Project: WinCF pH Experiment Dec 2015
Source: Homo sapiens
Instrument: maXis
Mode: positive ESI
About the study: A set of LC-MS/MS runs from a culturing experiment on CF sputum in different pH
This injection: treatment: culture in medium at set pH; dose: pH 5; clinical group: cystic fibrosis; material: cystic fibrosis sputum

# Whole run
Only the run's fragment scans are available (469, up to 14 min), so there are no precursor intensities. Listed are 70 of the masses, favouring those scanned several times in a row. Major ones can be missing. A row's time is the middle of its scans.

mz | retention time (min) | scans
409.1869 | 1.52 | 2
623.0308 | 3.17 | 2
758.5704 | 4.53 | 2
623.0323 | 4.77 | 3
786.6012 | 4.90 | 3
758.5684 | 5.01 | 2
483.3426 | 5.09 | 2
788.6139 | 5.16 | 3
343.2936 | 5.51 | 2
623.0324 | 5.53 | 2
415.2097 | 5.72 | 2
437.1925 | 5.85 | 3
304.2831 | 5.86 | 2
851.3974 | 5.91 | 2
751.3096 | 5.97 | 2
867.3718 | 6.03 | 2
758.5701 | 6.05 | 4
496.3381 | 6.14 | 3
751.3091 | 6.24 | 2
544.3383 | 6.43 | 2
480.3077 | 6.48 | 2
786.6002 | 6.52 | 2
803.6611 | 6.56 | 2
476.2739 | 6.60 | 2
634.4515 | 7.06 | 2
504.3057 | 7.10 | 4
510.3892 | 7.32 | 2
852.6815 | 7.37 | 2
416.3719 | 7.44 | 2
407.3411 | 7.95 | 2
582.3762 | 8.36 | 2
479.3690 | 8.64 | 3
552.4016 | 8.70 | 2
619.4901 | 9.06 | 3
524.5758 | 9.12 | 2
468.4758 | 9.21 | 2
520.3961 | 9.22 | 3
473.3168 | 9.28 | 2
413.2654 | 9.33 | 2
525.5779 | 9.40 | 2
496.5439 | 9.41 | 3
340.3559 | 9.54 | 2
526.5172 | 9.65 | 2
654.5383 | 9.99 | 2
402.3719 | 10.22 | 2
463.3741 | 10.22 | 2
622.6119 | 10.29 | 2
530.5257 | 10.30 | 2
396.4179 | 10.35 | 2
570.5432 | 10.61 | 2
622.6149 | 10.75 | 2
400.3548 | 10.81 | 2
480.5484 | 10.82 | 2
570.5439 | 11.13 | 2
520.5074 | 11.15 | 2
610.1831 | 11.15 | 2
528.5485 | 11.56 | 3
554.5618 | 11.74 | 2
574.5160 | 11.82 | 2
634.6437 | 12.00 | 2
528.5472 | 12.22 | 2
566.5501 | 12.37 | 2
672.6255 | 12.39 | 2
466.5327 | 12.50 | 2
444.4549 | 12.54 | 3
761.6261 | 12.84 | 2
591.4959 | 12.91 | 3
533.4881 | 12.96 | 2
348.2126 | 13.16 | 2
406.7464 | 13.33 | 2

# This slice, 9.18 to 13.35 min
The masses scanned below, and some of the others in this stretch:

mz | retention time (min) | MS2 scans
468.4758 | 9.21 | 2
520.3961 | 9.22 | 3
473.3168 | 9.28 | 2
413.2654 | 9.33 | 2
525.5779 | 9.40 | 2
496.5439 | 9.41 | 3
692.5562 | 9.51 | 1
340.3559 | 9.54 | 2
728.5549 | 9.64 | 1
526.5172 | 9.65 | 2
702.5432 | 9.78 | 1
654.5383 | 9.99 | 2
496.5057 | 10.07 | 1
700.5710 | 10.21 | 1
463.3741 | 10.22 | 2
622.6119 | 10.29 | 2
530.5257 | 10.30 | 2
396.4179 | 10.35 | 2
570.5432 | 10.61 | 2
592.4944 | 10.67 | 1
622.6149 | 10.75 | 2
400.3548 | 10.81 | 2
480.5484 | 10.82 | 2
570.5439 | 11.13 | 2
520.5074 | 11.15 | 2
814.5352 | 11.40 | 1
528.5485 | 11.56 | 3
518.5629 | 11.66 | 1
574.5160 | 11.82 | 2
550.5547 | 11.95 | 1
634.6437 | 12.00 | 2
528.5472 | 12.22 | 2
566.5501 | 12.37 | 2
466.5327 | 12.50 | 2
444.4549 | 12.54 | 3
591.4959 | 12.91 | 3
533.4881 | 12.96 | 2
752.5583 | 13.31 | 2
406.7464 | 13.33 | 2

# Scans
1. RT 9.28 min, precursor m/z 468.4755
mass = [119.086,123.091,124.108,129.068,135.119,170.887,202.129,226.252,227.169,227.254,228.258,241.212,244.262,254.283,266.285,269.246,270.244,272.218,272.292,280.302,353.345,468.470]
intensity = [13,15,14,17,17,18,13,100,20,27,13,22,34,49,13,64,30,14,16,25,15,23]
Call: Tentative formulas, best first: C30H62NO2+ 0.58. The first would be C30H61NO2 as [M+H]+. Under C30H62NO2+: assigned product ions: 272.292 C17H38NO+, 269.246 C17H33O2+, 266.285 C18H36N+, 254.283 C17H36N+, 244.262 C15H34NO+, 226.252 C15H32N+, 119.086 C9H11+.

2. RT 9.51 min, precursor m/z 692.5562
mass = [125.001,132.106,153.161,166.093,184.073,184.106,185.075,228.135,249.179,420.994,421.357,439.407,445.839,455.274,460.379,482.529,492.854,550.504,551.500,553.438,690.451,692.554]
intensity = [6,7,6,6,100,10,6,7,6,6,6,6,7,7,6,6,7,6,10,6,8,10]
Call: Lipid: PC O-30:0 (C38H78NO7P, [M+H]+).
Assigned peaks:
  692.554 = C38H79NO7P+ precursor
  551.500 = C35H67O4+
  482.529 = C32H68NO+
  228.135 = C8H23NO4P+

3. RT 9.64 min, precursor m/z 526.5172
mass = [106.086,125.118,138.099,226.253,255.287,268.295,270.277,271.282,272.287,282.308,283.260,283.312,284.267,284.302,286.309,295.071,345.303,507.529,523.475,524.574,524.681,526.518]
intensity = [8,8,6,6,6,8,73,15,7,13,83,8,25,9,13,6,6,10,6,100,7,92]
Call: Ion formula probably C33H68NO3+. This scan alone may not settle the call. Estimated probability 0.74.
Assigned peaks:
  526.518 = C33H68NO3+ precursor
  286.309 = C18H40NO+
  283.260 = C18H35O2+
  270.277 = C17H36NO+
  226.253 = C15H32N+
  106.086 = C4H12NO2+

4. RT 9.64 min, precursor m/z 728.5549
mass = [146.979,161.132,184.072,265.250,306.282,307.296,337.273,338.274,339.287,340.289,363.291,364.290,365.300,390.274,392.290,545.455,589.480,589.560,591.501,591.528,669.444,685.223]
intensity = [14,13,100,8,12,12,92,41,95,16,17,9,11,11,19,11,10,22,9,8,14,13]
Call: Composition C41H79NO7P+; not identified further. Estimated probability 1.00. Class: Glycerophospholipids.
Assigned peaks:
  545.455 = C35H61O4+
  392.290 = C20H43NO4P+
  390.274 = C20H41NO4P+
  363.291 = C26H37N+•
  339.287 = C21H39O3+
  337.273 = C21H37O3+
  265.250 = C18H33O+
  161.132 = C12H17+

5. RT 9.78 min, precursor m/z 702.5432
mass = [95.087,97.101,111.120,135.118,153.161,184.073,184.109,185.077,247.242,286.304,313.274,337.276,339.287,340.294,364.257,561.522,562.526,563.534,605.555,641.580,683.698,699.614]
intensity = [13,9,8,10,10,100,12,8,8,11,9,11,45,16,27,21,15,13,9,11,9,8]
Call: Ion formula probably C39H77NO7P+. This scan alone may not settle the call. Estimated probability 0.63.
Assigned peaks:
  563.534 = C37H71O3+
  562.526 = C33H73NO3P+
  561.522 = C37H69O3+
  364.257 = C18H39NO4P+
  339.287 = C21H39O3+
  337.276 = C24H35N+•
  313.274 = C19H37O3+
  247.242 = C18H31+
  184.109 = C6H19NO3P+
  97.101 = C7H13+

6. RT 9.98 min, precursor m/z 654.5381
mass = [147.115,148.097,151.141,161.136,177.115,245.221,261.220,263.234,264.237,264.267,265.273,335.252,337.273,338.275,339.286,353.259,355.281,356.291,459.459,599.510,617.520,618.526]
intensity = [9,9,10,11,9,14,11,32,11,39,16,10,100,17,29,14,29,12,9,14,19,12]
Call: Fragments with one fitting formula: 148.097 C6H14NO3+.

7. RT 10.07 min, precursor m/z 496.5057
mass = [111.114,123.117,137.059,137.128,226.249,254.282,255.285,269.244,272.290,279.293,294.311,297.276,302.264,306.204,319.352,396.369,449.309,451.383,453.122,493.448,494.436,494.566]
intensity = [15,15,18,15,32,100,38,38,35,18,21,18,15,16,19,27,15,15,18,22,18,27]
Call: Ion formula probably C32H66NO2+. Some main peaks are unassigned, so the spectrum may be mixed.

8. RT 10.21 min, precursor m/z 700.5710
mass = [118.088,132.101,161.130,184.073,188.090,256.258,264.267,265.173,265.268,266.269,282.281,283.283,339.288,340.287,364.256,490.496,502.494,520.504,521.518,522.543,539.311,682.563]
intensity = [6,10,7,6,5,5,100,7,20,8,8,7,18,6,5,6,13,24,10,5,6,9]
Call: Fragments are those of a hexosylceramide. Mass fits HexCer 18:1;O2/16:0, C40H77NO8, as [M+H]+. Double-bond positions are not determined.
Assigned peaks:
  682.563 = C40H76NO7+
  520.504 = C34H66NO2+
  502.494 = C34H64NO+
  490.496 = C33H64NO+
  339.288 = C21H39O3+
  264.267 = C18H34N+
  132.101 = C6H14NO2+

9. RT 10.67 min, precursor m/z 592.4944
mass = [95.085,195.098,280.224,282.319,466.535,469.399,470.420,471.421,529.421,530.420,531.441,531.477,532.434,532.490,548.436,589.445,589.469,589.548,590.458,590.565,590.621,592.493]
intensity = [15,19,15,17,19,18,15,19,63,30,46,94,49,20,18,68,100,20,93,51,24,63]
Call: Fragments with one fitting formula: 95.085 C7H11+.

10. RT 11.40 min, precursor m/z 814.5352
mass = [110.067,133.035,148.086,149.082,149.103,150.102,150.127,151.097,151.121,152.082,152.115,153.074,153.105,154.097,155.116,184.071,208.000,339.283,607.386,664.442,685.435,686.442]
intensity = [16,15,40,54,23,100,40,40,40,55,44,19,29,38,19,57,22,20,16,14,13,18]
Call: Level 4: C47H77NO8P+.
Assigned peaks:
  686.442 = C44H63O4P+•
  685.435 = C44H62O4P+
  607.386 = C38H56O4P+
  208.000 = C5H7NO6P+
  153.074 = C5H13O5+
  151.097 = C6H15O4+
  150.127 = C10H16N+
  149.082 = C9H11NO+•

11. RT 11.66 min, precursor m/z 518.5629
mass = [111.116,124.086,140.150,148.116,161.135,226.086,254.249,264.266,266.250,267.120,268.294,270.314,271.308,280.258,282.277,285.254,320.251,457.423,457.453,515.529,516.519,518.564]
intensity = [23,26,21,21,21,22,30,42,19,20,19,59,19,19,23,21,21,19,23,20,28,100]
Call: Ion formula probably C36H72N+. Some main peaks are unassigned, so the spectrum may be mixed.

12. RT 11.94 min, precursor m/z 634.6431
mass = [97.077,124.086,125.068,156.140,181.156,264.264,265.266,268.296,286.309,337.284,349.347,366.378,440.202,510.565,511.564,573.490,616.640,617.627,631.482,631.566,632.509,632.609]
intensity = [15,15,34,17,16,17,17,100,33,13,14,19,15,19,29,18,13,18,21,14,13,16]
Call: Ion formula probably C42H84NO2+. Some main peaks are unassigned, so the spectrum may be mixed.

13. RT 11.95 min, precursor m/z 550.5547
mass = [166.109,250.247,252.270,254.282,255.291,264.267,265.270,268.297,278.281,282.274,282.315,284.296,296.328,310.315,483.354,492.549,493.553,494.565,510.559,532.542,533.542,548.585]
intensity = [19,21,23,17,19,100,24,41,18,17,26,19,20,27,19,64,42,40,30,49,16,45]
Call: Ion formula probably C36H72NO2+.

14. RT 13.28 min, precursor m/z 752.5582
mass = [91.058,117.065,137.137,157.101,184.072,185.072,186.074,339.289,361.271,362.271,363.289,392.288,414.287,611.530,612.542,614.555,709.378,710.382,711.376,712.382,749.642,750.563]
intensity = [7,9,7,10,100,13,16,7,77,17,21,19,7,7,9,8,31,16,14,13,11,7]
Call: Ion formula probably C43H79NO7P+. This scan alone may not settle the call. Estimated probability 0.86.
Assigned peaks:
  612.542 = C37H75NO3P+
  363.289 = C23H39O3+
  361.271 = C23H37O3+
  339.289 = C21H39O3+
  157.101 = C12H13+

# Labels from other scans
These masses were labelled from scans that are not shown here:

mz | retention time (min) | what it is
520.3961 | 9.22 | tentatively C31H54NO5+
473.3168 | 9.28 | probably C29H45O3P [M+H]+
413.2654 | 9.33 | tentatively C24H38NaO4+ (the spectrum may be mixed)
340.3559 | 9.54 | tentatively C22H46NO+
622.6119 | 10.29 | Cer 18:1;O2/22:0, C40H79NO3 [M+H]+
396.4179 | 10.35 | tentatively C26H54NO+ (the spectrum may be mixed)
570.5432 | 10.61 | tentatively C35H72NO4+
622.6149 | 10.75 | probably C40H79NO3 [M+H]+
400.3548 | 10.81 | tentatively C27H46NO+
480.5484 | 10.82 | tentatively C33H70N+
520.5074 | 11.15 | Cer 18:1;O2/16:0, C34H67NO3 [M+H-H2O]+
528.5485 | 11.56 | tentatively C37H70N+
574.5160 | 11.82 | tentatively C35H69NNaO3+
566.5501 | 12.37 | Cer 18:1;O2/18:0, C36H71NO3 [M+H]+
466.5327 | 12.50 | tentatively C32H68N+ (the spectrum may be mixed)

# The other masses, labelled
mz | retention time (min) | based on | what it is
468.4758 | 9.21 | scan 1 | not assigned
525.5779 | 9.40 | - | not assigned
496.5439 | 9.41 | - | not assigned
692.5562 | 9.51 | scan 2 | PC O-30:0, C38H78NO7P [M+H]+
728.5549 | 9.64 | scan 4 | C41H79NO7P+
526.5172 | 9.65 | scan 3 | tentatively C33H68NO3+
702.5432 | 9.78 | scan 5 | tentatively C39H77NO7P+
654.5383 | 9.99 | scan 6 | not assigned
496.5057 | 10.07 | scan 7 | tentatively C32H66NO2+ (the spectrum may be mixed)
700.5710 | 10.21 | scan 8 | HexCer 18:1;O2/16:0, C40H77NO8 [M+H]+
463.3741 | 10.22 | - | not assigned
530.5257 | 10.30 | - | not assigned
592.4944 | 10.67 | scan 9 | not assigned
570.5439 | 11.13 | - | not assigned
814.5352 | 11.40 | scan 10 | C47H77NO8P+
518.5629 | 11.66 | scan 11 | tentatively C36H72N+ (the spectrum may be mixed)
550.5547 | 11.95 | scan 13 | tentatively C36H72NO2+
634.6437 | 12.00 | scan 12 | tentatively C42H84NO2+ (the spectrum may be mixed)
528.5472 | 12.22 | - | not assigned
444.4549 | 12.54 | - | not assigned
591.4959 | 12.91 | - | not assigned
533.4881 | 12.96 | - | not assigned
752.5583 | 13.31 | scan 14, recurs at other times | tentatively C43H79NO7P+ (perhaps background, or a peak's tail)
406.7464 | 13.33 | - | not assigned